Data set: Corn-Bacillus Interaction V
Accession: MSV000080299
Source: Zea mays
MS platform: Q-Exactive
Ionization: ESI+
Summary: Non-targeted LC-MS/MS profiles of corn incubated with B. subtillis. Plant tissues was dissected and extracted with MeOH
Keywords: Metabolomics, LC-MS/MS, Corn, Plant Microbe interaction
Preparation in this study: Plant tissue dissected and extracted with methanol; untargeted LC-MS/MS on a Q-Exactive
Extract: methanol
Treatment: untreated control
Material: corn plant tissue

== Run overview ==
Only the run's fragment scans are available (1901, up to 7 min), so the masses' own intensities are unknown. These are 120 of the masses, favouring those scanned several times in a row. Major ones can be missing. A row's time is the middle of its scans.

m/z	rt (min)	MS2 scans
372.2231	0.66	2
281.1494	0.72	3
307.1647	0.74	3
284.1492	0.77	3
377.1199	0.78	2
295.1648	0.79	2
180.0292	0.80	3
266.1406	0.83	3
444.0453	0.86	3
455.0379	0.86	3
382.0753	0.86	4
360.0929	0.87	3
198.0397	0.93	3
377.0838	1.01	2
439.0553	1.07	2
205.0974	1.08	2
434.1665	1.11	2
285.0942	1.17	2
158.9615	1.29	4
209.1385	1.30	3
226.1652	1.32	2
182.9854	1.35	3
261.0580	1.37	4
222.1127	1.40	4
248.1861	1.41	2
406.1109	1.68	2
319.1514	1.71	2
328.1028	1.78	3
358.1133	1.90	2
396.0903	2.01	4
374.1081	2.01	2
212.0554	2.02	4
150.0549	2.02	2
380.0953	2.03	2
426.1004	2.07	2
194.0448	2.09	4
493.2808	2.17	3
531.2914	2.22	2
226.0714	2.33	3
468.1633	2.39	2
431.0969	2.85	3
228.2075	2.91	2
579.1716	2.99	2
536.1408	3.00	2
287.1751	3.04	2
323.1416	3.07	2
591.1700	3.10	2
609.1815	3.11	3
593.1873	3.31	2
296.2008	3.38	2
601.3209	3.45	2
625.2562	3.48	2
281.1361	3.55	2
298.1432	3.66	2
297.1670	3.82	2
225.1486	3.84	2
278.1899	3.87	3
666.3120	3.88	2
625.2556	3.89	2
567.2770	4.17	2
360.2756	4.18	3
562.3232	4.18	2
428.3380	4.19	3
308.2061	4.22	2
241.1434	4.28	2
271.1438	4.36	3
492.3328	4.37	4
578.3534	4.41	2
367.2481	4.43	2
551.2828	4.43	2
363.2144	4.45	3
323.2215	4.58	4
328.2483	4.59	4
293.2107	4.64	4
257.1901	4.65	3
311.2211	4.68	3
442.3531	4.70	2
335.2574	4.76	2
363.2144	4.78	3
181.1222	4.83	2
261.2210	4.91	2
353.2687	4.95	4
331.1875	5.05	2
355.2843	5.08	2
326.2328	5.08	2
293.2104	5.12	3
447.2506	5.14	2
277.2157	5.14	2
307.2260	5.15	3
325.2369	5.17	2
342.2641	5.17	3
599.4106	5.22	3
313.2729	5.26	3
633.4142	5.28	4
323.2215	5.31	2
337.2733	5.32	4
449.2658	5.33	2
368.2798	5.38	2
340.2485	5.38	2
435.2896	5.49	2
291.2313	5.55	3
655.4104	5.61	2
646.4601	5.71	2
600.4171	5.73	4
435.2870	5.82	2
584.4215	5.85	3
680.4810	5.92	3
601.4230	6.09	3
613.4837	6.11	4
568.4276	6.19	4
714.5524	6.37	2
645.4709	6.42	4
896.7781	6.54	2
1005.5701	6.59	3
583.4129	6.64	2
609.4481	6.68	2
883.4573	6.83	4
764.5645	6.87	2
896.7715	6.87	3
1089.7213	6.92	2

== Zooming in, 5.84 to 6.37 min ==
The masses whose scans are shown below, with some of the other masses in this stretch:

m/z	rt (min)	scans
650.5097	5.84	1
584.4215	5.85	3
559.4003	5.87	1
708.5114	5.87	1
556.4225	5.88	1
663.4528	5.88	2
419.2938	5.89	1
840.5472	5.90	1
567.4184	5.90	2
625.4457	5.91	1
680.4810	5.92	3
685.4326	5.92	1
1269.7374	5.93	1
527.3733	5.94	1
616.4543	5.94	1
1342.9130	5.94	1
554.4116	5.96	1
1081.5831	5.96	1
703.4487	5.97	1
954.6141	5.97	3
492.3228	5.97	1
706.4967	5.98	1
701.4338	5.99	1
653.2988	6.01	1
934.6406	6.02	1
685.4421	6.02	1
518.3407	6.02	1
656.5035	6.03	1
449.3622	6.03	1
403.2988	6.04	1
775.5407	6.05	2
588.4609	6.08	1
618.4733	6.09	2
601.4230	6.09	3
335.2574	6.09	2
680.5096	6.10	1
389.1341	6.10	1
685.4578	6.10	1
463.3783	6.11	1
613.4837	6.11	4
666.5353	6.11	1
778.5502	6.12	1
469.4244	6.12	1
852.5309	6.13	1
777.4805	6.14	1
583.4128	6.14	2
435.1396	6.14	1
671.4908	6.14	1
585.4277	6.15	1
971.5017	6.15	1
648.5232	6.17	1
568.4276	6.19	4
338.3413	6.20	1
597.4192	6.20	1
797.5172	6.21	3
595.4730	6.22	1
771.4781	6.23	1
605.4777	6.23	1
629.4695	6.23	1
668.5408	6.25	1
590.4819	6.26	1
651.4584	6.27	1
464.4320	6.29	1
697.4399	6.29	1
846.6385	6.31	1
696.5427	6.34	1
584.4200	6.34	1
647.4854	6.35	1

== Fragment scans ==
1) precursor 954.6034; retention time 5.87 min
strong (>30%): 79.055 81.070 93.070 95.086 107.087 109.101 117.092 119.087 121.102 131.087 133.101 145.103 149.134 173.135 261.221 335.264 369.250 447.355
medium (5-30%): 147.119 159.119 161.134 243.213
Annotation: Ion formula probably C51H89NO13P+. This scan alone may not settle the call. Confidence 0.73.
Peak assignments: 79.055 = C6H7+ | 81.070 = C6H9+ | 93.070 = C7H9+ | 95.086 = C7H11+ | 109.101 = C8H13+ | 133.101 = C10H13+ | 261.221 = C18H29O+

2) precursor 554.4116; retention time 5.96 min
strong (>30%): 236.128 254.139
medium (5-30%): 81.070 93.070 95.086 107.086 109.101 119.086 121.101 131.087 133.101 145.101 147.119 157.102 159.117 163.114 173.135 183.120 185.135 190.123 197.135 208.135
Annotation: Fragments with one fitting formula: 159.117 C12H15+, 157.102 C12H13+, 145.101 C11H13+, 133.101 C10H13+, 119.086 C9H11+, 109.101 C8H13+, 107.086 C8H11+, 95.086 C7H11+, 93.070 C7H9+, 81.070 C6H9+. Formula: undetermined. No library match.

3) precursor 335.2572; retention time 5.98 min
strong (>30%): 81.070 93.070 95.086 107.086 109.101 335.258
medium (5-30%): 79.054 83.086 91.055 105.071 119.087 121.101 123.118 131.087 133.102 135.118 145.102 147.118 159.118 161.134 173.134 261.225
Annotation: Tentatively the lipid MG 18:3 (C21H36O4, [M+H-H2O]+). Confidence 0.68.
Peak assignments: 79.054 = C6H7+ | 81.070 = C6H9+ | 83.086 = C6H11+ | 91.055 = C7H7+ | 93.070 = C7H9+ | 95.086 = C7H11+ | 107.086 = C8H11+ | 109.101 = C8H13+ | 133.102 = C10H13+ | 145.102 = C11H13+ | 335.258 = C21H35O3+ precursor

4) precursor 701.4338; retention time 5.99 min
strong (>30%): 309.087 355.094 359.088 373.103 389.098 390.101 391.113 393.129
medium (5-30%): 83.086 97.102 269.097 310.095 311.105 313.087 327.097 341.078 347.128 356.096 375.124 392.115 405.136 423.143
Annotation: Fragments with one fitting formula: 97.102 C7H13+, 83.086 C6H11+. Formula: undetermined. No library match.

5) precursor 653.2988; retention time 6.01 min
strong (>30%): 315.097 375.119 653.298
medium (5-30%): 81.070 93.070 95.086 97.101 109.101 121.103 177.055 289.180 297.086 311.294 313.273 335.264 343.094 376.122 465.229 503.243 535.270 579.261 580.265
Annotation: Ion formula probably C37H41N4O7+. This scan alone may not settle the call. Confidence 0.69.
Possible structures for C37H40N4O7 [M+H]+ (probability): C=Cc1c2[nH]c(c1C)C=C1N=C(C(=C(O)C(=O)OC)C3=NC(=CC4=NC(=C2)C(C)=C4CC)C(C)=C3C(=O)OC)C(CCC(=O)OC)C1C, p=0.12 | C=CC1=C(C)C2=NC1=CC1=NC(=C(CC)C1=CO)C=C1N=C(C(CC(=O)OC)=C3NC(=C2)C(C)C3CCC(=O)OC)C(C(=O)OC)=C1C, p=0.03 | not listed, p=0.85
Peak assignments: 81.070 = C6H9+ | 93.070 = C7H9+ | 95.086 = C7H11+ | 97.101 = C7H13+ | 109.101 = C8H13+ | 177.055 = C10H9O3+ | 289.180 = C18H25O3+ | 297.086 = C16H13N2O4+ | 315.097 = C16H15N2O5+ | 343.094 = C17H15N2O6+ | 375.119 = C18H19N2O7+ | 579.261 = C34H35N4O5+ loss of C3H6O2 | 580.265 = C34H36N4O5+• | 653.298 = C37H41N4O7+ precursor

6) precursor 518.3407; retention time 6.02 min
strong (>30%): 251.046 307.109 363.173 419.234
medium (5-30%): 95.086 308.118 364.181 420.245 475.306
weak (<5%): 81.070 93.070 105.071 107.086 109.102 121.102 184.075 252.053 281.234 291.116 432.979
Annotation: Ion formula probably C30H49NO4P+. Confidence 0.70.
Possible structures for C30H45O4P [M+NH4]+ (probability): C=COP(=O)(Oc1ccc(C(C)(C)C)cc1C(C)(C)C)Oc1ccc(C(C)(C)C)cc1C(C)(C)C (in silico), p=0.18 | not listed, p=0.82
Peak assignments: 93.070 = C7H9+ | 95.086 = C7H11+ | 109.102 = C8H13+ | 184.075 = C12H10NO+ | 251.046 = C12H12O4P+ | 307.109 = C16H20O4P+ | 308.118 = C16H21O4P+• | 363.173 = C20H28O4P+ | 364.181 = C20H29O4P+• | 419.234 = C24H36O4P+ loss of C6H13N

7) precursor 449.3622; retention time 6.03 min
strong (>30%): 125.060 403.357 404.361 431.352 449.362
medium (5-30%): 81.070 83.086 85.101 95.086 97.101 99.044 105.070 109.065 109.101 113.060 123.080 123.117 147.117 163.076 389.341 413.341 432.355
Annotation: Composition C28H49O4+; not identified further. Confidence 0.94.
Peak assignments: 81.070 = C6H9+ | 83.086 = C6H11+ | 85.101 = C6H13+ | 95.086 = C7H11+ | 97.101 = C7H13+ | 99.044 = C5H7O2+ | 105.070 = C8H9+ | 109.065 = C7H9O+ | 109.101 = C8H13+ | 113.060 = C6H9O2+ | 123.080 = C8H11O+ | 123.117 = C9H15+ | 125.060 = C7H9O2+ | 147.117 = C11H15+ | 163.076 = C10H11O2+ | 389.341 = C26H45O2+ loss of C2H4O2 | 403.357 = C27H47O2+ loss of CH2O2 | 413.341 = C28H45O2+ loss of 2 H2O | 431.352 = C28H47O3+ loss of H2O | 449.362 = C28H49O4+ precursor

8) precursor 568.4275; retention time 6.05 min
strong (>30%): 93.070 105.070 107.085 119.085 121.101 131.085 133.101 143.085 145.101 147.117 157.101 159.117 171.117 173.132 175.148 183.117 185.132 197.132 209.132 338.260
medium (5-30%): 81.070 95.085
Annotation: Fragments with one fitting formula: 173.132 C13H17+, 171.117 C13H15+, 159.117 C12H15+, 157.101 C12H13+, 147.117 C11H15+, 145.101 C11H13+, 143.085 C11H11+, 133.101 C10H13+, 131.085 C10H11+, 119.085 C9H11+, 107.085 C8H11+, 105.070 C8H9+, 95.085 C7H11+, 93.070 C7H9+, 81.070 C6H9+. Tentative formulas, best first: C36H59NO2P+ 0.10. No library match.

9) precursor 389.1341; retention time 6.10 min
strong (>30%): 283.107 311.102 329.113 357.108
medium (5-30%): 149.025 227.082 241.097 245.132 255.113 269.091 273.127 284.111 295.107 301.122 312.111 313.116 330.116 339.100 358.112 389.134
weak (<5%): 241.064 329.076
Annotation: Ion C19H21N2O7+, likely [M+H]+ of C19H20N2O7; structure open. Confidence 0.79.
Peak assignments: 227.082 = C13H11N2O2+ | 241.097 = C14H13N2O2+ | 255.113 = C15H15N2O2+ | 269.091 = C15H13N2O3+ | 283.107 = C16H15N2O3+ | 295.107 = C17H15N2O3+ loss of C2H6O4 | 311.102 = C17H15N2O4+ loss of C2H6O3 | 329.076 = C16H13N2O6+ loss of C3H8O | 329.113 = C17H17N2O5+ loss of C2H4O2 | 339.100 = C18H15N2O5+ | 357.108 = C18H17N2O6+ loss of CH4O | 389.134 = C19H21N2O7+ precursor

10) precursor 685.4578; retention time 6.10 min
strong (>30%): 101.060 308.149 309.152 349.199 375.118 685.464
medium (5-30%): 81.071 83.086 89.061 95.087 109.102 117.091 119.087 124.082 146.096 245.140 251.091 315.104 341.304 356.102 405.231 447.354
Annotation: Fragments with one fitting formula: 146.096 C10H12N+, 95.087 C7H11+, 89.061 C4H9O2+, 83.086 C6H11+, 81.071 C6H9+. Possible markers: 89.061 (polyethylene glycol unit). Formula: undetermined. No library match.

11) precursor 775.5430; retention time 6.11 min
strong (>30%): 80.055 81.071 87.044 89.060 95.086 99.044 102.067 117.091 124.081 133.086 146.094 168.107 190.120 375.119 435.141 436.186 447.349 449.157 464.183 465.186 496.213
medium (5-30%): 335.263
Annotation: Fragments with one fitting formula: 99.044 C5H7O2+, 95.086 C7H11+, 89.060 C4H9O2+, 87.044 C4H7O2+, 81.071 C6H9+. Possible markers: 89.060 (polyethylene glycol unit). Formula: undetermined. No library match.

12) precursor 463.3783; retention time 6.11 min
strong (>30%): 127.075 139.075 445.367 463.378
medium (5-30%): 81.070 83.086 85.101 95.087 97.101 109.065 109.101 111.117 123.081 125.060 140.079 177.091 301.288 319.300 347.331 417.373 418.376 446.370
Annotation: Composition C29H51O4+; not identified further. Confidence 0.99.
Peak assignments: 81.070 = C6H9+ | 83.086 = C6H11+ | 85.101 = C6H13+ | 95.087 = C7H11+ | 97.101 = C7H13+ | 109.065 = C7H9O+ | 109.101 = C8H13+ | 111.117 = C8H15+ | 123.081 = C8H11O+ | 125.060 = C7H9O2+ | 127.075 = C7H11O2+ | 139.075 = C8H11O2+ | 177.091 = C11H13O2+ | 301.288 = C22H37+ | 319.300 = C22H39O+ | 347.331 = C24H43O+ | 417.373 = C28H49O2+ loss of CH2O2 | 445.367 = C29H49O3+ loss of H2O | 463.378 = C29H51O4+ precursor

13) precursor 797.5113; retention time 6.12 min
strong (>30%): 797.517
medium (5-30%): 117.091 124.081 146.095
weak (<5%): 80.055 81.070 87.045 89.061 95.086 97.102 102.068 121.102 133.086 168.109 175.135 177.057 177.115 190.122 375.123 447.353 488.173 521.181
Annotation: Fragments with one fitting formula: 95.086 C7H11+, 89.061 C4H9O2+, 87.045 C4H7O2+, 81.070 C6H9+. Possible markers: 89.061 (polyethylene glycol unit). Formula: undetermined. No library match.

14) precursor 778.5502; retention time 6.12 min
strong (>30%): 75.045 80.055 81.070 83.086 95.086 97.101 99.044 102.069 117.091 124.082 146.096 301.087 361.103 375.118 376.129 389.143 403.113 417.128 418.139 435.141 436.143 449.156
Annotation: Fragments with one fitting formula: 146.096 C10H12N+, 97.101 C7H13+, 95.086 C7H11+, 83.086 C6H11+, 81.070 C6H9+, 75.045 C3H7O2+. Formula: undetermined. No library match.

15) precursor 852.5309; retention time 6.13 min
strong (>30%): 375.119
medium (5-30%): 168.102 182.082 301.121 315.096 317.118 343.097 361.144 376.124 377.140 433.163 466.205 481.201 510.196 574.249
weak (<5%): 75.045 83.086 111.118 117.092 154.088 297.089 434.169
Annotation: Ion formula probably C53H71N3NaO5+. This ion alone may not settle the call. Confidence 0.68.
Peak assignments: 75.045 = C3H7O2+ | 83.086 = C6H11+ | 111.118 = C8H15+ | 168.102 = C9H14NO2+ | 182.082 = C9H12NO3+ | 317.118 = C21H17O3+ | 343.097 = C22H15O4+ | 361.144 = C23H21O4+ | 377.140 = C23H21O5+

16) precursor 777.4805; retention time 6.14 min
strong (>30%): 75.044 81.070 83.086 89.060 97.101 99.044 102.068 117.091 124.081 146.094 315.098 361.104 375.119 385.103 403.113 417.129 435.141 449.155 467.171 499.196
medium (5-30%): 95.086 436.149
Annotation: Ion formula probably C42H75KO8P+. This ion alone may not settle the call.

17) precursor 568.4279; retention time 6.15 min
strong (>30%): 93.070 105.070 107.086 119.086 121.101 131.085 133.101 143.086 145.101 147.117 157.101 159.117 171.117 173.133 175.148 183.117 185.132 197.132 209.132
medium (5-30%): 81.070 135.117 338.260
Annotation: Fragments with one fitting formula: 173.133 C13H17+, 171.117 C13H15+, 159.117 C12H15+, 157.101 C12H13+, 147.117 C11H15+, 145.101 C11H13+, 143.086 C11H11+, 135.117 C10H15+, 133.101 C10H13+, 131.085 C10H11+, 119.086 C9H11+, 107.086 C8H11+, 105.070 C8H9+, 93.070 C7H9+, 81.070 C6H9+. Formula: undetermined. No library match.

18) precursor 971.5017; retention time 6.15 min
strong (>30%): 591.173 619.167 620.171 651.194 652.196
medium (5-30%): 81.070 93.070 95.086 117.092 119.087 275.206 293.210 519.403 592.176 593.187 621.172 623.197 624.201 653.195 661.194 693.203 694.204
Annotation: Fragments with one fitting formula: 95.086 C7H11+, 93.070 C7H9+, 81.070 C6H9+. Formula: undetermined. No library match.

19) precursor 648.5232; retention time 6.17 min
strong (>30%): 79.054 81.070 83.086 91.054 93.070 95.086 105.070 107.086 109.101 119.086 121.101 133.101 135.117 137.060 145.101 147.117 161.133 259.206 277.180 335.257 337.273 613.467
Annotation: Ion formula probably C39H70NO6+. This scan alone may not settle the call. Confidence 0.75.
Peak assignments: 79.054 = C6H7+ | 81.070 = C6H9+ | 83.086 = C6H11+ | 91.054 = C7H7+ | 93.070 = C7H9+ | 95.086 = C7H11+ | 105.070 = C8H9+ | 107.086 = C8H11+ | 109.101 = C8H13+ | 119.086 = C9H11+ | 133.101 = C10H13+ | 135.117 = C10H15+ | 137.060 = C8H9O2+ | 145.101 = C11H13+ | 147.117 = C11H15+ | 161.133 = C12H17+ | 259.206 = C18H27O+ | 277.180 = C17H25O3+ | 335.257 = C21H35O3+ | 337.273 = C21H37O3+

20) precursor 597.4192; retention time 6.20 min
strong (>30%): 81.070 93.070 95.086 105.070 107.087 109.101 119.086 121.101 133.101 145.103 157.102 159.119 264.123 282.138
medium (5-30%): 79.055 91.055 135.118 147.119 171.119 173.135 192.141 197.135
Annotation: Fragments with one fitting formula: 157.102 C12H13+, 133.101 C10H13+, 119.086 C9H11+, 109.101 C8H13+, 105.070 C8H9+, 95.086 C7H11+, 93.070 C7H9+, 91.055 C7H7+, 81.070 C6H9+, 79.055 C6H7+. Possible markers: 91.055 (benzyl or tropylium). Formula: undetermined. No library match.

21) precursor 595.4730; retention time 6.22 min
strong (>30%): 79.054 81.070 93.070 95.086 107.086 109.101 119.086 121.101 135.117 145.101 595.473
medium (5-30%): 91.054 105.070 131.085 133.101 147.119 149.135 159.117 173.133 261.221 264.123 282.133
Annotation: Composition C39H63O4+; not identified further. Confidence 1.00. Class: Glycerolipids.
Peak assignments: 79.054 = C6H7+ | 81.070 = C6H9+ | 91.054 = C7H7+ | 93.070 = C7H9+ | 95.086 = C7H11+ | 105.070 = C8H9+ | 107.086 = C8H11+ | 109.101 = C8H13+ | 119.086 = C9H11+ | 131.085 = C10H11+ | 133.101 = C10H13+ | 135.117 = C10H15+ | 145.101 = C11H13+ | 159.117 = C12H15+ | 173.133 = C13H17+ | 261.221 = C18H29O+ | 595.473 = C39H63O4+ precursor

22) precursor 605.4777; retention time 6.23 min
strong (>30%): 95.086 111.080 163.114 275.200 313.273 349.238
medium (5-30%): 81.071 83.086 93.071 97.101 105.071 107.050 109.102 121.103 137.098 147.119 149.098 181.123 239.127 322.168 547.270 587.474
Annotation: Ion formula probably C37H65O6+. This scan alone may not settle the call. Confidence 0.84.
Peak assignments: 81.071 = C6H9+ | 83.086 = C6H11+ | 93.071 = C7H9+ | 95.086 = C7H11+ | 97.101 = C7H13+ | 105.071 = C8H9+ | 107.050 = C7H7O+ | 111.080 = C7H11O+ | 181.123 = C11H17O2+ | 239.127 = C13H19O4+ | 275.200 = C18H27O2+ | 313.273 = C19H37O3+ | 349.238 = C21H33O4+

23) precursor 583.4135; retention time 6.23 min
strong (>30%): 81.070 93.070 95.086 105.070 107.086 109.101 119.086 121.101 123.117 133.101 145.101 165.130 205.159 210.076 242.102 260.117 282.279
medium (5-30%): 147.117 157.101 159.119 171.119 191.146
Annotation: Ion formula probably C40H55O3+. This ion alone may not settle the call. Confidence 0.80.
Peak assignments: 81.070 = C6H9+ | 93.070 = C7H9+ | 95.086 = C7H11+ | 105.070 = C8H9+ | 107.086 = C8H11+ | 109.101 = C8H13+ | 119.086 = C9H11+ | 123.117 = C9H15+ | 133.101 = C10H13+ | 145.101 = C11H13+ | 147.117 = C11H15+ | 157.101 = C12H13+ | 205.159 = C14H21O+

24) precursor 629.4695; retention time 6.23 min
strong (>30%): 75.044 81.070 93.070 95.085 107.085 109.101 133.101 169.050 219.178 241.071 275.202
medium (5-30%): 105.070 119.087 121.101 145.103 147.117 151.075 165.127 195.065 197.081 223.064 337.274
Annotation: Fragments with one fitting formula: 147.117 C11H15+, 133.101 C10H13+, 109.101 C8H13+, 107.085 C8H11+, 105.070 C8H9+, 95.085 C7H11+, 93.070 C7H9+, 81.070 C6H9+, 75.044 C3H7O2+. Formula: undetermined. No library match.

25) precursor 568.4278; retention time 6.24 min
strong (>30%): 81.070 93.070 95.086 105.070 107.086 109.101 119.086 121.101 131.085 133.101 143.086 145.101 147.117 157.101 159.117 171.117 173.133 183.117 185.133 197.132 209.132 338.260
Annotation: Fragments with one fitting formula: 173.133 C13H17+, 171.117 C13H15+, 159.117 C12H15+, 157.101 C12H13+, 147.117 C11H15+, 145.101 C11H13+, 143.086 C11H11+, 133.101 C10H13+, 131.085 C10H11+, 119.086 C9H11+, 109.101 C8H13+, 107.086 C8H11+, 105.070 C8H9+, 95.086 C7H11+, 93.070 C7H9+, 81.070 C6H9+. Tentative formulas, best first: C36H59NO2P+ 0.09. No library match.

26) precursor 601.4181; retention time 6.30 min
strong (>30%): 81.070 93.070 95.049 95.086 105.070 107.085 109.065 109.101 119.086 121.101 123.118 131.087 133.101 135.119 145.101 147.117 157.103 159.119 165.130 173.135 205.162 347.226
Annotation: Fragments with one fitting formula: 147.117 C11H15+, 145.101 C11H13+, 133.101 C10H13+, 119.086 C9H11+, 109.101 C8H13+, 107.085 C8H11+, 105.070 C8H9+, 95.086 C7H11+, 93.070 C7H9+, 81.070 C6H9+. Formula: undetermined. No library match.

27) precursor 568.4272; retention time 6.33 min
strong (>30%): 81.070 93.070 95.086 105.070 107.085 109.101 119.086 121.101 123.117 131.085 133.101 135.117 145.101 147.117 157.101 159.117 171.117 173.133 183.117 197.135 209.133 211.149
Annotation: Fragments with one fitting formula: 173.133 C13H17+, 171.117 C13H15+, 159.117 C12H15+, 157.101 C12H13+, 147.117 C11H15+, 145.101 C11H13+, 135.117 C10H15+, 133.101 C10H13+, 131.085 C10H11+, 123.117 C9H15+, 119.086 C9H11+, 109.101 C8H13+, 107.085 C8H11+, 105.070 C8H9+, 95.086 C7H11+, 93.070 C7H9+, 81.070 C6H9+. Formula: undetermined. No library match.

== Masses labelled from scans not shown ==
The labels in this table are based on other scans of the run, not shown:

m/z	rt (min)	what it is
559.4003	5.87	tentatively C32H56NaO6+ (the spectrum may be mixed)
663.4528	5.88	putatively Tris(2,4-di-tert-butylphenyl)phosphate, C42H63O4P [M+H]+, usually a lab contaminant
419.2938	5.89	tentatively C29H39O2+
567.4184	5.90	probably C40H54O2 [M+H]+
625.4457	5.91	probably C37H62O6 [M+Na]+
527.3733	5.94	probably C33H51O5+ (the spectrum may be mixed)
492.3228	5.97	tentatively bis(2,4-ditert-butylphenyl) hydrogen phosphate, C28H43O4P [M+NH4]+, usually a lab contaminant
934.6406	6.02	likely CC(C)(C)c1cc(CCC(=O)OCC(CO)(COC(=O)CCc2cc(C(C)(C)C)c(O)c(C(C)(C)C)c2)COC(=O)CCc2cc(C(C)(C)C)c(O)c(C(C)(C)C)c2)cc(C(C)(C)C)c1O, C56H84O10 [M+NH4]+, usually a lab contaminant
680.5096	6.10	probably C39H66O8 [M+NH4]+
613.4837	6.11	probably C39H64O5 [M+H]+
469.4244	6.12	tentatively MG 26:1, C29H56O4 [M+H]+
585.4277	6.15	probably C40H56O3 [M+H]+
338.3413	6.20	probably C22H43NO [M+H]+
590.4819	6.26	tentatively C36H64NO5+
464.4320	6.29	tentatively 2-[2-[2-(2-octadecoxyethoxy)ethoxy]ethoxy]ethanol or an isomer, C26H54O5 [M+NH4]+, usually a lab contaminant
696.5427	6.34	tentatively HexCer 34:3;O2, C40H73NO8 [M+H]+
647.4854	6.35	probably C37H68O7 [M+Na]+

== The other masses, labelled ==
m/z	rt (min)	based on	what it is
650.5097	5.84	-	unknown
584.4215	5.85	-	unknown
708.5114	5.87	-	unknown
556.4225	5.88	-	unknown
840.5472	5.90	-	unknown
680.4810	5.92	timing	probably [M+NH4]+ of the molecule that gives 663.4528 (putatively Tris(2,4-di-tert-butylphenyl)phosphate), usually a lab contaminant
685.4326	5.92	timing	probably [M+Na]+ of the molecule that gives 663.4528 (putatively Tris(2,4-di-tert-butylphenyl)phosphate), usually a lab contaminant
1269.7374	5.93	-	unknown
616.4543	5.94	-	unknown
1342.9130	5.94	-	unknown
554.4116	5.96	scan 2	unknown
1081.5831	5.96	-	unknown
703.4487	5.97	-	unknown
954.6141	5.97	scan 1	tentatively C51H89NO13P+
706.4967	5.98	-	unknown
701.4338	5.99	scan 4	unknown
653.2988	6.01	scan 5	tentatively C37H41N4O7+
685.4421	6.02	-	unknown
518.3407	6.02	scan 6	tentatively C30H49NO4P+
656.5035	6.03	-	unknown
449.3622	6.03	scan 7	C28H49O4+
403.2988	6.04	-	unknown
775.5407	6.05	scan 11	unknown
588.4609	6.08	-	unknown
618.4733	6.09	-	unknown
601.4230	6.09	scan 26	unknown
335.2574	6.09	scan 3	tentatively MG 18:3, C21H36O4 [M+H-H2O]+
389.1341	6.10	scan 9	probably C19H20N2O7 [M+H]+
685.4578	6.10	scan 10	unknown
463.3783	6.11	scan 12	C29H51O4+
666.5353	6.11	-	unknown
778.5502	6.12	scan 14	unknown
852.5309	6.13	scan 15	tentatively C53H71N3NaO5+
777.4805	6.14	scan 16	tentatively C42H75KO8P+
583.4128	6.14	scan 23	tentatively C40H55O3+
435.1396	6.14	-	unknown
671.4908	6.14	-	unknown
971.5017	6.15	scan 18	unknown
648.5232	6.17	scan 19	tentatively C39H70NO6+
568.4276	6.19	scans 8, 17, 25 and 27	unknown
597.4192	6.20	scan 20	unknown
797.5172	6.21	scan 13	unknown
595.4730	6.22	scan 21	C39H63O4+
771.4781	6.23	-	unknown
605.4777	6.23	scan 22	tentatively C37H65O6+
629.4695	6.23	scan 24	unknown
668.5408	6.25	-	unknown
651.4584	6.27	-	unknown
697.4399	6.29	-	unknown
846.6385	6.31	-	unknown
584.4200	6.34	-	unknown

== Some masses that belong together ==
- At 5.88 min, 3 masses probably come from one molecule, putatively Tris(2,4-di-tert-butylphenyl)phosphate (C42H63O4P), usually a lab contaminant: 663.4528 [M+H]+, 685.4326 [M+Na]+ and 680.4810 [M+NH4]+.